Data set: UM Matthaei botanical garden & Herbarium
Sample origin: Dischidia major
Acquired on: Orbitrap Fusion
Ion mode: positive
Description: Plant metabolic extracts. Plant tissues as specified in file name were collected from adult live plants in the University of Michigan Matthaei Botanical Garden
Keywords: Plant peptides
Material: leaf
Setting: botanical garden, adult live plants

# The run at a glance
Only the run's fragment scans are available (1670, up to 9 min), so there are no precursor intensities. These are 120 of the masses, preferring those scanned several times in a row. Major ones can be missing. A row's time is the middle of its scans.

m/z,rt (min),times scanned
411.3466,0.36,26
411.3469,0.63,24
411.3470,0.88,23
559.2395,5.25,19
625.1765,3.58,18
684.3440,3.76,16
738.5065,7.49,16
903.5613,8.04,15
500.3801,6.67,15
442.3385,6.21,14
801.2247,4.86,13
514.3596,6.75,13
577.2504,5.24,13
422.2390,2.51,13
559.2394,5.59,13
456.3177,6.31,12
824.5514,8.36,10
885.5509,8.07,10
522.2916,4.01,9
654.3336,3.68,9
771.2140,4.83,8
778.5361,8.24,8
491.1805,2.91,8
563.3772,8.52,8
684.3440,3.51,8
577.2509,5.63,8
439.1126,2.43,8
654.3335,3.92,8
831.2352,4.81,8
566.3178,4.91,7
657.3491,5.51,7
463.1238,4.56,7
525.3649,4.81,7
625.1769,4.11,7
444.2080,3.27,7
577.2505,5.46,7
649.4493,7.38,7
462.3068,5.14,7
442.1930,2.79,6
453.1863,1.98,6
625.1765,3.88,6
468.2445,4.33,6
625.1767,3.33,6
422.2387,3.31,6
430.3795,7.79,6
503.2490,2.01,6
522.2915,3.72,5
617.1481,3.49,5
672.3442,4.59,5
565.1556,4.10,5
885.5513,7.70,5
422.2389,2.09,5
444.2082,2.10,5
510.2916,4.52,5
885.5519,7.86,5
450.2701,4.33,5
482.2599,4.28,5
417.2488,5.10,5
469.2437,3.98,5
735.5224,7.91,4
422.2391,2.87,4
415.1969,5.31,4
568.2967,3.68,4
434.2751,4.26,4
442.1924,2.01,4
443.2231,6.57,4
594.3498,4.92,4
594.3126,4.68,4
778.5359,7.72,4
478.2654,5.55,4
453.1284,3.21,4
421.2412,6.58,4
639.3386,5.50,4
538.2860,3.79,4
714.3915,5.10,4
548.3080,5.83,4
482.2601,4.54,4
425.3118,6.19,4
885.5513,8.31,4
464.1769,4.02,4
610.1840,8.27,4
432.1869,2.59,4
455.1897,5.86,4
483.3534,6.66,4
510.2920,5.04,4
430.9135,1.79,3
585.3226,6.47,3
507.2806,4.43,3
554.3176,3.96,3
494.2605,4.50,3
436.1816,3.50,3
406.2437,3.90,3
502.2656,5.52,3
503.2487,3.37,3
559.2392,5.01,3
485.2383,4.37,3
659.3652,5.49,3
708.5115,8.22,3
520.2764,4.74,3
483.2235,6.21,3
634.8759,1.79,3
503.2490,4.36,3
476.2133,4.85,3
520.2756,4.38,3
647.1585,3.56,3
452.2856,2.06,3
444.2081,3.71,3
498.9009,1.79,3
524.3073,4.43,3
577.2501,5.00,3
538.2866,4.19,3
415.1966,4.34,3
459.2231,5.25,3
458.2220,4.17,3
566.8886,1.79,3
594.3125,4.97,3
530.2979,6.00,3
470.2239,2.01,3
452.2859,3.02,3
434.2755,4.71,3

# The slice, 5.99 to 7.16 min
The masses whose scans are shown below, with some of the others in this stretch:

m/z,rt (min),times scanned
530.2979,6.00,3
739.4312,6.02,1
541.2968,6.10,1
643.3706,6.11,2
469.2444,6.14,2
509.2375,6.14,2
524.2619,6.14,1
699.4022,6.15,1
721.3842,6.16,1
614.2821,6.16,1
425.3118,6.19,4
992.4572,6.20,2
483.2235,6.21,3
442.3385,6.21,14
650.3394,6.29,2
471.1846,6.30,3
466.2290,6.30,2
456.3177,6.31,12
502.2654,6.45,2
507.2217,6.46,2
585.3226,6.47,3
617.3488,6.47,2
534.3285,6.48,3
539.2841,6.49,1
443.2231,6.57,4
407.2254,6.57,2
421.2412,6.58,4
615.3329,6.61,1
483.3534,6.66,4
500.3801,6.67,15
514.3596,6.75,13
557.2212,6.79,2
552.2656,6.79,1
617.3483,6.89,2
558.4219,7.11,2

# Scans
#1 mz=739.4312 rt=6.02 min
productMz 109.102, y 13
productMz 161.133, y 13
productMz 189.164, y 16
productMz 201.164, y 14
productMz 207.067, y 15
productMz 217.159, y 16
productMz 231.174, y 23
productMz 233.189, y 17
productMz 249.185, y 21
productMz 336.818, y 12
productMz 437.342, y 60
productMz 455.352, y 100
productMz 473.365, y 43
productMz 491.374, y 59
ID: Low-mass fragments fit 161.133 C12H17+, 109.102 C8H13+.

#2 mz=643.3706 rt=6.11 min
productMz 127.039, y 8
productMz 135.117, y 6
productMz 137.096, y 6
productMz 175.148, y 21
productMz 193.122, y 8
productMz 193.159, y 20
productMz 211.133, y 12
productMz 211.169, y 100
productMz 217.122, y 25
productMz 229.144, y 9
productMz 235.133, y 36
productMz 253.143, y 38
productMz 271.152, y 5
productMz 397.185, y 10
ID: Tentative formulas, best first: C33H55O12+, score 0.36. Low-mass fragments fit 137.096 C9H13O+, 135.117 C10H15+.

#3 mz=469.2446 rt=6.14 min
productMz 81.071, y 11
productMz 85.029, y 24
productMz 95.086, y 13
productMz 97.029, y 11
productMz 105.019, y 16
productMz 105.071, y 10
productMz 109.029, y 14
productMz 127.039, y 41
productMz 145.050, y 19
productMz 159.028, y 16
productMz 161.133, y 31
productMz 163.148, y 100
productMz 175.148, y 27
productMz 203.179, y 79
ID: Ion formula C24H37O9+; adduct and structure open. Confidence 0.99.
Peaks:
- 81.071 = C6H9+
- 85.029 = C4H5O2+
- 95.086 = C7H11+
- 97.029 = C5H5O2+
- 105.019 = C3H5O4+
- 105.071 = C8H9+
- 109.029 = C6H5O2+
- 145.050 = C6H9O4+
- 159.028 = C6H7O5+
- 161.133 = C12H17+
- 163.148 = C12H19+
- 175.148 = C13H19+
- 203.179 = C15H23+

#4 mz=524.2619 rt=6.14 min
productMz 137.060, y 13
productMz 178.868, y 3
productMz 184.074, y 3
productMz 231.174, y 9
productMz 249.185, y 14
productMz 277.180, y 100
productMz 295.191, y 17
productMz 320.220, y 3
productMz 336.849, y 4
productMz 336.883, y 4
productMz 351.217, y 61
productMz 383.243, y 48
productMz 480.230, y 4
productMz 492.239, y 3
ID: Tentative composition C23H43NO10P+. Another ion of the same compound would help confirm this. Confidence 0.68.
Peaks:
- 137.060 = C8H9O2+
- 231.174 = C16H23O+
- 249.185 = C16H25O2+
- 277.180 = C17H25O3+
- 295.191 = C17H27O4+
- 351.217 = C20H31O5+
- 383.243 = C21H35O6+

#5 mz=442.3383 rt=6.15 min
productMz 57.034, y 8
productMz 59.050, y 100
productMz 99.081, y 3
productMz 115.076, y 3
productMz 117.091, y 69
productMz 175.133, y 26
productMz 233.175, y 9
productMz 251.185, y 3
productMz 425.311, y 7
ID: Likely PPG (7), CC(O)COC(C)COC(C)COC(C)COC(C)COC(C)COC(C)CO (C21H44O8, [M+NH4]+). Confidence 0.86. Likely class: Organooxygen compounds.
Possible structures for C21H44O8 [M+NH4]+ (probability):
- 86% PPG (7), CC(O)COC(C)COC(C)COC(C)COC(C)COC(C)COC(C)CO
- 3% CC(O)COCC(C)OCC(C)OCC(C)OCC(C)OCC(C)OCC(C)O
- 11% other
Peaks:
- 57.034 = C3H5O+
- 59.050 = C3H7O+
- 117.091 = C6H13O2+
- 175.133 = C9H19O3+
- 233.175 = C12H25O4+
- 425.311 = C21H45O8+ (NH3 lost)

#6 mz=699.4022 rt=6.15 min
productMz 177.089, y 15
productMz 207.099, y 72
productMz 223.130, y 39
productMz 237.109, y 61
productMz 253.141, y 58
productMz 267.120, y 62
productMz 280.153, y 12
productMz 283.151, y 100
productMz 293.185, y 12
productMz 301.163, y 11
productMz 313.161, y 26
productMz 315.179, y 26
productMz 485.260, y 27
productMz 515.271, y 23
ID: No confident match or formula.

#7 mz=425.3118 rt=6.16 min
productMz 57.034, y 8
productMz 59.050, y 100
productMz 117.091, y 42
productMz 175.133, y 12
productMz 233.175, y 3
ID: Elutes with scan 5, and the two masses fit one molecule, C21H44O8, as [M+NH4]+ there and [M+H]+ here. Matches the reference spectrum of PPG (7). Formula C21H44O8, ion [M+H]+, structure CC(O)COC(C)COC(C)COC(C)COC(C)COC(C)COC(C)CO. Class: Organic oxygen compounds > Organooxygen compounds.
Peaks:
- 57.034 = C3H5O+
- 59.050 = C3H7O+
- 117.091 = C6H13O2+
- 175.133 = C9H19O3+
- 233.175 = C12H25O4+

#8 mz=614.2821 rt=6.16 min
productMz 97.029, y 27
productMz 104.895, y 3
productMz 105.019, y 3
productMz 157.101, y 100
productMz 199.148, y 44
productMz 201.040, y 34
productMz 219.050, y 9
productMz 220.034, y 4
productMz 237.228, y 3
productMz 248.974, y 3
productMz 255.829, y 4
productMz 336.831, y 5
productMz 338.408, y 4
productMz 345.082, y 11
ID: Tentative formulas, best first: C29H44NO13+, score 0.33. Low-mass fragments fit 157.101 C12H13+, 97.029 C5H5O2+.

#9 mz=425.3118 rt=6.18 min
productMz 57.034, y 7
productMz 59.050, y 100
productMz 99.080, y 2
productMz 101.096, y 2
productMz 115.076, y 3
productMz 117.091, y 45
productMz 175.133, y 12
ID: Comes out with scan 5, and together they fit one molecule, C21H44O8, as [M+NH4]+ there and [M+H]+ here. Neutral formula C21H44O8 ([M+H]+); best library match PPG (7), SMILES O(CC(C)OCC(C)O)C(C)COC(C)COC(C)COC(C)COC(C)CO. Compound class: Organic oxygen compounds > Organooxygen compounds.
Peaks:
- 57.034 = C3H5O+
- 59.050 = C3H7O+
- 99.080 = C6H11O+
- 115.076 = C6H11O2+
- 117.091 = C6H13O2+
- 175.133 = C9H19O3+

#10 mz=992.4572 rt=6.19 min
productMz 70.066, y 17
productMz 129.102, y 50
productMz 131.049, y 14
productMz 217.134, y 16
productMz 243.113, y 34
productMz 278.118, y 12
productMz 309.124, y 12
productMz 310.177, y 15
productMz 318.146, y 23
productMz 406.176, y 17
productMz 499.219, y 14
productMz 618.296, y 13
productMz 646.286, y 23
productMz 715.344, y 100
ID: Low-mass fragments fit 129.102 C6H13N2O+, 70.066 C4H8N+. Often a marker: 70.066 (proline immonium); isomers are possible.

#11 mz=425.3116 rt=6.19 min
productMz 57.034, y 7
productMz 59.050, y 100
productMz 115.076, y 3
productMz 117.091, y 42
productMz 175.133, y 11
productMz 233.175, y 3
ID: Appears at about the same time as scan 5, and together they fit one molecule, C21H44O8, as [M+NH4]+ there and [M+H]+ here. C21H44O8, seen as [M+H]+. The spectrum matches PPG (7), CC(O)COC(C)COC(C)COC(C)COC(C)COC(C)COC(C)CO (MSI level 2). Class: Organic oxygen compounds / Organooxygen compounds.
Peaks:
- 57.034 = C3H5O+
- 59.050 = C3H7O+
- 115.076 = C6H11O2+
- 117.091 = C6H13O2+
- 175.133 = C9H19O3+
- 233.175 = C12H25O4+

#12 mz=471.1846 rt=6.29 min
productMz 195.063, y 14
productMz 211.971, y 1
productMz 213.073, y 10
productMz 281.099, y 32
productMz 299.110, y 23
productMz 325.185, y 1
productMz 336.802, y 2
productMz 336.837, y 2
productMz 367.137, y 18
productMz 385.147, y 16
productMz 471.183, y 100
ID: Likely CC(O)CC(=O)OC(C)CC(=O)OC(C)CC(=O)OC(C)CC(=O)OC(C)CC(=O)O (C20H32O11, [M+Na]+). Confidence 0.78. Likely class: Carboxylic acids and derivatives.
Possible structures for C20H32O11 [M+Na]+ (probability):
- 78% CC(O)CC(=O)OC(C)CC(=O)OC(C)CC(=O)OC(C)CC(=O)OC(C)CC(=O)O
- 22% other
Peaks:
- 195.063 = C8H12NaO4+
- 213.073 = C8H14NaO5+
- 281.099 = C12H18NaO6+
- 299.110 = C12H20NaO7+
- 367.137 = C16H24NaO8+
- 385.147 = C16H26NaO9+ (C4H6O2 lost)
- 471.183 = C20H32NaO11+ precursor

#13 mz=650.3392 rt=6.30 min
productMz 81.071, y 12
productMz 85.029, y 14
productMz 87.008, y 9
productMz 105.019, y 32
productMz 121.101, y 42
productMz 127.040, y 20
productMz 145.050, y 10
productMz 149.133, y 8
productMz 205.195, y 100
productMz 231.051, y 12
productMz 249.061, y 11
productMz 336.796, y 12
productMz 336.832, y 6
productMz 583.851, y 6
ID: C30H52NO14+; most likely C30H48O14 as [M+NH4]+. No structure assigned. A better scan would help confirm this. Confidence 0.87.
Peaks:
- 81.071 = C6H9+
- 85.029 = C4H5O2+
- 87.008 = C3H3O3+
- 105.019 = C3H5O4+
- 121.101 = C9H13+
- 145.050 = C6H9O4+
- 149.133 = C11H17+
- 205.195 = C15H25+
- 231.051 = C9H11O7+
- 249.061 = C9H13O8+

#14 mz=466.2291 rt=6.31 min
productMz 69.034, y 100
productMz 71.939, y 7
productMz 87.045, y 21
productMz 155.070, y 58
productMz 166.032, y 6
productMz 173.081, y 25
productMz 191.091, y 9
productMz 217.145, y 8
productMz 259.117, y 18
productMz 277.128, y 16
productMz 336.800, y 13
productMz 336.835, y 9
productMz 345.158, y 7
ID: Elutes with scan 12, and the two masses fit one molecule, C20H32O11, as [M+Na]+ there and [M+NH4]+ here. Tentatively CC(O)CC(=O)OC(C)CC(=O)OC(C)CC(=O)OC(C)CC(=O)OC(C)CC(=O)O (C20H32O11, [M+NH4]+). Confidence 0.66. Likely class: Carboxylic acids and derivatives.
Possible structures for C20H32O11 [M+NH4]+ (probability):
- 66% CC(O)CC(=O)OC(C)CC(=O)OC(C)CC(=O)OC(C)CC(=O)OC(C)CC(=O)O
- 34% other
Peaks:
- 69.034 = C4H5O+
- 87.045 = C4H7O2+
- 155.070 = C8H11O3+
- 173.081 = C8H13O4+
- 191.091 = C8H15O5+
- 217.145 = C11H21O4+
- 259.117 = C12H19O6+
- 277.128 = C12H21O7+

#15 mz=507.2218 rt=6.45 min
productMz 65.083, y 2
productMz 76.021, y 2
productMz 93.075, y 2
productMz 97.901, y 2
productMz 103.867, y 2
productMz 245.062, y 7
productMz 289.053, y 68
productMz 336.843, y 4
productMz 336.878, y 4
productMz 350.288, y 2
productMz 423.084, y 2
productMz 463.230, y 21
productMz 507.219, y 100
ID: C24H36NaO10+; most likely C24H36O10 as [M+Na]+. No structure assigned. Confidence 0.93. Likely class: Prenol lipids.
Peaks:
- 245.062 = C8H14NaO7+
- 289.053 = C9H14NaO9+
- 463.230 = C23H36NaO8+ (CO2 lost)
- 507.219 = C24H36NaO10+ precursor

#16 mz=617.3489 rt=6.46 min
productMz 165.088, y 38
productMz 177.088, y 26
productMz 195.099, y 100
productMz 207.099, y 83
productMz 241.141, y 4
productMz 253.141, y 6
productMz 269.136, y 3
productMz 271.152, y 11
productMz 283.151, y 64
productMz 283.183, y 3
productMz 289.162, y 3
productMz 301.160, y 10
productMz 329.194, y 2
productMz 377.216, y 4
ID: Tentative composition C23H45N12O8+. Confidence 0.60.
Possible structures for C23H44N12O8 [M+H]+ (probability):
- 21% COCN(COC)c1nc(NCNc2nc(N(COC)COC)nc(N(COC)COC)n2)nc(N(COC)COC)n1
- 79% other
Peaks:
- 165.088 = C6H9N6+
- 177.088 = C7H9N6+
- 195.099 = C7H11N6O+
- 207.099 = C8H11N6O+

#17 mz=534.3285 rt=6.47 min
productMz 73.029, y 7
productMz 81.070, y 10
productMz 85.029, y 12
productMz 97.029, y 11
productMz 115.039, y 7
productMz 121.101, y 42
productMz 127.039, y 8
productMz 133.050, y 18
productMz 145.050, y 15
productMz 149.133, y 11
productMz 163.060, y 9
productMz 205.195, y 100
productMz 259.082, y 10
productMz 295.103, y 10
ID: Level 3: related to the [M+NH4]+ ion of Linalyl beta-vicianoside, C=CC(C)(CCC=C(C)C)OC1OC(COC2OCC(O)C(O)C2O)C(O)C(O)C1O, with +C5H8 (+68.0626 Da). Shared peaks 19, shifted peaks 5. Ion C26H48NO10+, neutral C26H44O10. The scaffold is a hypothesis.
Peaks:
- 73.029 = C3H5O2+
- 81.070 = C6H9+
- 85.029 = C4H5O2+
- 97.029 = C5H5O2+
- 115.039 = C5H7O3+
- 121.101 = C9H13+
- 133.050 = C5H9O4+
- 145.050 = C6H9O4+
- 149.133 = C11H17+
- 163.060 = C6H11O5+
- 205.195 = C15H25+
- 259.082 = C11H15O7+
- 295.103 = C11H19O9+

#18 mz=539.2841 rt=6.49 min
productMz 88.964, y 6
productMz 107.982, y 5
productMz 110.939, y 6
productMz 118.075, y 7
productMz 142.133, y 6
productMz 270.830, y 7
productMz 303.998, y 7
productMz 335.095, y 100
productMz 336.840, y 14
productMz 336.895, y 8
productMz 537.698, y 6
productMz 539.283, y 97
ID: Comes out with scan 17, and the two masses fit one molecule, C26H44O10, as [M+NH4]+ there and [M+Na]+ here. So this ion is probably C26H44NaO10+.
Peaks:
- 335.095 = C11H20NaO10+
- 539.283 = C26H44NaO10+ precursor

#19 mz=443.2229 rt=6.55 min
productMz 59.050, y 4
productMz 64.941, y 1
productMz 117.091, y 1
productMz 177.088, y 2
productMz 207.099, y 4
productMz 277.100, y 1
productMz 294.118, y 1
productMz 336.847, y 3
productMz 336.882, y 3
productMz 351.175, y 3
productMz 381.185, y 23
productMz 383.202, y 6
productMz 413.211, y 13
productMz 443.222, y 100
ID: Tentative composition C16H32N6NaO7+. Confidence 0.66.
Peaks:
- 59.050 = C3H7O+
- 117.091 = C6H13O2+
- 277.100 = C8H18N2NaO7+
- 294.118 = C10H17N5NaO4+
- 351.175 = C13H24N6NaO4+ (C3H8O3 lost)
- 381.185 = C14H26N6NaO5+ (C2H6O2 lost)
- 383.202 = C14H28N6NaO5+ (C2H4O2 lost)
- 413.211 = C15H30N6NaO6+ (CH2O lost)
- 443.222 = C16H32N6NaO7+ precursor

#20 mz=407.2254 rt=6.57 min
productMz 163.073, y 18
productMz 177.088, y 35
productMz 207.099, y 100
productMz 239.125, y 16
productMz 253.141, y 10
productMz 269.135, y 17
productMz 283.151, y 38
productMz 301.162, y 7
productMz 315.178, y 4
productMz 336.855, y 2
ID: C15H31N6O7+; most likely C15H30N6O7 as [M+H]+. No structure assigned. Confidence 0.75.
Possible structures for C15H30N6O7 [M+H]+ (probability):
- 49% COCOCN(COC)c1nc(N(CO)COC)nc(N(COC)COC)n1
- 51% other
Peaks:
- 163.073 = C6H7N6+
- 177.088 = C7H9N6+
- 207.099 = C8H11N6O+
- 239.125 = C8H19N2O6+
- 253.141 = C9H21N2O6+
- 269.135 = C9H21N2O7+
- 283.151 = C10H23N2O7+
- 301.162 = C11H21N6O4+

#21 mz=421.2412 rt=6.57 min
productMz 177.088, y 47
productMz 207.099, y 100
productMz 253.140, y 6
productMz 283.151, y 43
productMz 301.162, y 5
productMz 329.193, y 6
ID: Likely COCOCN(COC)c1nc(N(COC)COC)nc(N(COC)COC)n1 (C16H32N6O7, [M+H]+). Confidence 0.76. Likely class: Organonitrogen compounds.
Possible structures for C16H32N6O7 [M+H]+ (probability):
- 76% COCOCN(COC)c1nc(N(COC)COC)nc(N(COC)COC)n1
- 24% other
Peaks:
- 177.088 = C7H9N6+
- 253.140 = C9H21N2O6+
- 283.151 = C10H23N2O7+
- 301.162 = C11H21N6O4+
- 329.193 = C13H25N6O4+ (C3H8O3 lost)

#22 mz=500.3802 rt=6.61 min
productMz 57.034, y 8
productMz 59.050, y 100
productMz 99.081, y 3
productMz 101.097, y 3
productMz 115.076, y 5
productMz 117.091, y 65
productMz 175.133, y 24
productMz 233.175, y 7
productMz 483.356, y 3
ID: Likely PPG (8), CC(O)COC(C)COC(C)COC(C)COC(C)COC(C)COC(C)COC(C)CO (C24H50O9, [M+NH4]+). Confidence 0.72. Likely class: Organooxygen compounds.
Possible structures for C24H50O9 [M+NH4]+ (probability):
- 72% PPG (8), CC(O)COC(C)COC(C)COC(C)COC(C)COC(C)COC(C)COC(C)CO
- 6% CC(O)COC(C)COC(C)COC(C)COCC(C)OCC(C)OCC(C)OCC(C)O
- 22% other
Peaks:
- 57.034 = C3H5O+
- 59.050 = C3H7O+
- 115.076 = C6H11O2+
- 117.091 = C6H13O2+
- 175.133 = C9H19O3+
- 233.175 = C12H25O4+

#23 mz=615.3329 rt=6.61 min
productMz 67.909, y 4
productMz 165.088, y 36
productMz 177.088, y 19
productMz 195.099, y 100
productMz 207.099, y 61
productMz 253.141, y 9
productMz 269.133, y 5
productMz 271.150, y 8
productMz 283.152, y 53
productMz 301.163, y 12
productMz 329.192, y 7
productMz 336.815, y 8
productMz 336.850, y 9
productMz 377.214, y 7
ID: Tentative formulas, best first: C29H52NaO12+, score 0.19.

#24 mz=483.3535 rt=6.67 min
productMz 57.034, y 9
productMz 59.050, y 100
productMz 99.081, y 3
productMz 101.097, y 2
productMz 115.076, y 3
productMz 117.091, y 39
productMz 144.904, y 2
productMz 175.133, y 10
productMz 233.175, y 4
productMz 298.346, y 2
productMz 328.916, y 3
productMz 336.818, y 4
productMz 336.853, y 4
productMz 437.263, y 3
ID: Comes out with scan 22, and together they fit one molecule, C24H50O9, as [M+NH4]+ there and [M+H]+ here. PPG (8), C24H50O9, [M+H]+, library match (level 2). SMILES CC(O)COC(C)COC(C)COC(C)COC(C)COC(C)COC(C)COC(C)CO. Class: Organic oxygen compounds > Organooxygen compounds.
Peaks:
- 57.034 = C3H5O+
- 59.050 = C3H7O+
- 99.081 = C6H11O+
- 101.097 = C6H13O+
- 115.076 = C6H11O2+
- 117.091 = C6H13O2+
- 175.133 = C9H19O3+
- 233.175 = C12H25O4+

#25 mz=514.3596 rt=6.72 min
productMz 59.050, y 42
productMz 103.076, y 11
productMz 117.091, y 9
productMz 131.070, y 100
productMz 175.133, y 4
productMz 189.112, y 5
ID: C24H52NO10+; most likely C24H48O10 as [M+NH4]+. No structure assigned. Confidence 0.98.
Possible structures for C24H48O10 [M+NH4]+ (probability):
- 16% CC(O)COC(C)COC(C)COC(C)COC(C)COC(C)COC(C)COC(C)C(=O)O (in silico)
- 8% CC(O)COC(C)COC(C)COC(C)C(=O)OC(C)COC(C)COC(C)COC(C)CO
- 4% CC(O)COC(C)COC(C)COC(C)COC(C)COC(C)COC(C)COCCC(=O)O
- 72% other
Peaks:
- 59.050 = C3H7O+
- 103.076 = C5H11O2+
- 117.091 = C6H13O2+
- 131.070 = C6H11O3+
- 175.133 = C9H19O3+
- 189.112 = C9H17O4+

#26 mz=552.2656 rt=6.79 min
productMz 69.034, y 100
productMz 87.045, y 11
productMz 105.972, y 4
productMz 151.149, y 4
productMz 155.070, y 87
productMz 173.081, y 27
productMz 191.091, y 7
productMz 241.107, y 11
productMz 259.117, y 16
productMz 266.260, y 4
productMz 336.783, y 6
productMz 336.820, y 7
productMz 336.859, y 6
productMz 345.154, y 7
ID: Likely CC(O)CC(=O)OC(C)CC(=O)OC(C)CC(=O)OC(C)CC(=O)OC(C)CC(=O)OC(C)CC(=O)O (C24H38O13, [M+NH4]+). Confidence 0.78. Likely class: Carboxylic acids and derivatives.
Possible structures for C24H38O13 [M+NH4]+ (probability):
- 78% CC(O)CC(=O)OC(C)CC(=O)OC(C)CC(=O)OC(C)CC(=O)OC(C)CC(=O)OC(C)CC(=O)O
- 22% other
Peaks:
- 69.034 = C4H5O+
- 87.045 = C4H7O2+
- 151.149 = C11H19+
- 155.070 = C8H11O3+
- 173.081 = C8H13O4+
- 191.091 = C8H15O5+
- 241.107 = C12H17O5+
- 259.117 = C12H19O6+
- 345.154 = C16H25O8+

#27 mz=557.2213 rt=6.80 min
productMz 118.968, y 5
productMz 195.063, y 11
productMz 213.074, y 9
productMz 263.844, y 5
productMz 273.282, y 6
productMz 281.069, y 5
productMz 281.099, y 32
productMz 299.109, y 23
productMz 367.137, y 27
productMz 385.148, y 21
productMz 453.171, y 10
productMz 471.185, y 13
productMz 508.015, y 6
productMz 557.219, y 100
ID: Appears at about the same time as scan 26, and together they fit one molecule, C24H38O13, as [M+NH4]+ there and [M+Na]+ here. Likely CC(O)CC(=O)OC(C)CC(=O)OC(C)CC(=O)OC(C)CC(=O)OC(C)CC(=O)OC(C)CC(=O)O (C24H38O13, [M+Na]+). Confidence 0.78. Likely class: Carboxylic acids and derivatives.
Possible structures for C24H38O13 [M+Na]+ (probability):
- 78% CC(O)CC(=O)OC(C)CC(=O)OC(C)CC(=O)OC(C)CC(=O)OC(C)CC(=O)OC(C)CC(=O)O
- 22% other
Peaks:
- 195.063 = C8H12NaO4+
- 213.074 = C8H14NaO5+
- 281.099 = C12H18NaO6+
- 299.109 = C12H20NaO7+
- 367.137 = C16H24NaO8+
- 557.219 = C24H38NaO13+ precursor

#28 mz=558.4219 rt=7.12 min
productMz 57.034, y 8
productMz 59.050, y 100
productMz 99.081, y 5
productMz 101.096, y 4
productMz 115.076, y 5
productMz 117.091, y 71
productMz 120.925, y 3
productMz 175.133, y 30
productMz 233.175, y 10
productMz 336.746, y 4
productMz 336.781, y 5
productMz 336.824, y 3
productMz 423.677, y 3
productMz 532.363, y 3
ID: PPG (9), CC(O)COC(C)COC(C)COC(C)COC(C)COC(C)COC(C)COC(C)COC(C)CO; C27H56O10, [M+NH4]+. No standard was run. Confidence 0.95. Likely class: Organooxygen compounds.
Possible structures for C27H56O10 [M+NH4]+ (probability):
- 95% PPG (9), CC(O)COC(C)COC(C)COC(C)COC(C)COC(C)COC(C)COC(C)COC(C)CO
- 5% other
Peaks:
- 57.034 = C3H5O+
- 59.050 = C3H7O+
- 99.081 = C6H11O+
- 115.076 = C6H11O2+
- 117.091 = C6H13O2+
- 175.133 = C9H19O3+
- 233.175 = C12H25O4+

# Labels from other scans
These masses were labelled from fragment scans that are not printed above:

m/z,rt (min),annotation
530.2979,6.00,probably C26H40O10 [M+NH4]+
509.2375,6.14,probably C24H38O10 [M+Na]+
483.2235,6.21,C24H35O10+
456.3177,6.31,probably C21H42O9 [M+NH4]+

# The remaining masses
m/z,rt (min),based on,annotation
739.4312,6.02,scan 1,unknown
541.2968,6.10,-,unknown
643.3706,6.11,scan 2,unknown
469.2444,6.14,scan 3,C24H37O9+
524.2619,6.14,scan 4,tentatively C23H43NO10P+
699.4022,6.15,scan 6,unknown
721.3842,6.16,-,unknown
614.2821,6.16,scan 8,unknown
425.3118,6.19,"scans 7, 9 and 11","putatively PPG (7), C21H44O8 [M+H]+, usually a lab contaminant"
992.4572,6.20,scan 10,unknown
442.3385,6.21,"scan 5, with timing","probably [M+NH4]+ of the molecule that gives 425.3118 (putatively PPG (7)), usually a lab contaminant"
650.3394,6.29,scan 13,probably C30H48O14 [M+NH4]+
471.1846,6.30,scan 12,"likely CC(O)CC(=O)OC(C)CC(=O)OC(C)CC(=O)OC(C)CC(=O)OC(C)CC(=O)O, C20H32O11 [M+Na]+"
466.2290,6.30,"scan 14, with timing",probably [M+NH4]+ of the molecule that gives 471.1846 (C20H32O11)
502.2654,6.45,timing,probably [M+NH4]+ of the molecule that gives 507.2217 (C24H36O10)
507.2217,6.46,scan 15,probably C24H36O10 [M+Na]+
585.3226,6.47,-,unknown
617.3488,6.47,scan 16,tentatively C23H45N12O8+
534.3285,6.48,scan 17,probably C26H44O10 [M+NH4]+
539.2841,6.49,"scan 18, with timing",probably [M+Na]+ of the molecule that gives 534.3285 (C26H44O10)
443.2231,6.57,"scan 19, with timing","probably [M+Na]+ of the molecule that gives 421.2412 (likely COCOCN(COC)c1nc(N(COC)COC)nc(N(COC)COC)n1), usually a lab contaminant"
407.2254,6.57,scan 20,probably C15H30N6O7 [M+H]+
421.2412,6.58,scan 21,"likely COCOCN(COC)c1nc(N(COC)COC)nc(N(COC)COC)n1, C16H32N6O7 [M+H]+, usually a lab contaminant"
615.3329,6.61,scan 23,unknown
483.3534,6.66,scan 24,"putatively PPG (8), C24H50O9 [M+H]+, usually a lab contaminant"
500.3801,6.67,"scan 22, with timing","probably [M+NH4]+ of the molecule that gives 483.3534 (putatively PPG (8)), usually a lab contaminant"
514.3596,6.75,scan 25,probably C24H48O10 [M+NH4]+
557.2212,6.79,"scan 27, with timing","probably [M+Na]+ of the molecule that gives 552.2656 (C24H38O13), usually a lab contaminant"
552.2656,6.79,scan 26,"likely CC(O)CC(=O)OC(C)CC(=O)OC(C)CC(=O)OC(C)CC(=O)OC(C)CC(=O)OC(C)CC(=O)O, C24H38O13 [M+NH4]+, usually a lab contaminant"
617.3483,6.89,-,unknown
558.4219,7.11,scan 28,"PPG (9), C27H56O10 [M+NH4]+, usually a lab contaminant"

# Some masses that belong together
- At 6.19 min, 2 masses probably come from one molecule, putatively PPG (7) (C21H44O8), usually a lab contaminant: 425.3118 [M+H]+ and 442.3385 [M+NH4]+.
- At 6.30 min, 2 masses probably come from one molecule, likely CC(O)CC(=O)OC(C)CC(=O)OC(C)CC(=O)OC(C)CC(=O)OC(C)CC(=O)O (C20H32O11): 471.1846 [M+Na]+ and 466.2290 [M+NH4]+.
- At 6.46 min, 2 masses probably come from one molecule, C24H36O10: 507.2217 [M+Na]+ and 502.2654 [M+NH4]+.
- At 6.48 min, 2 masses probably come from one molecule, C26H44O10: 534.3285 [M+NH4]+ and 539.2841 [M+Na]+.
- At 6.58 min, 2 masses probably come from one molecule, likely COCOCN(COC)c1nc(N(COC)COC)nc(N(COC)COC)n1 (C16H32N6O7), usually a lab contaminant: 421.2412 [M+H]+ and 443.2231 [M+Na]+.
- At 6.66 min, 2 masses probably come from one molecule, putatively PPG (8) (C24H50O9), usually a lab contaminant: 483.3534 [M+H]+ and 500.3801 [M+NH4]+.
- At 6.79 min, 2 masses probably come from one molecule, likely CC(O)CC(=O)OC(C)CC(=O)OC(C)CC(=O)OC(C)CC(=O)OC(C)CC(=O)OC(C)CC(=O)O (C24H38O13), usually a lab contaminant: 552.2656 [M+NH4]+ and 557.2212 [M+Na]+.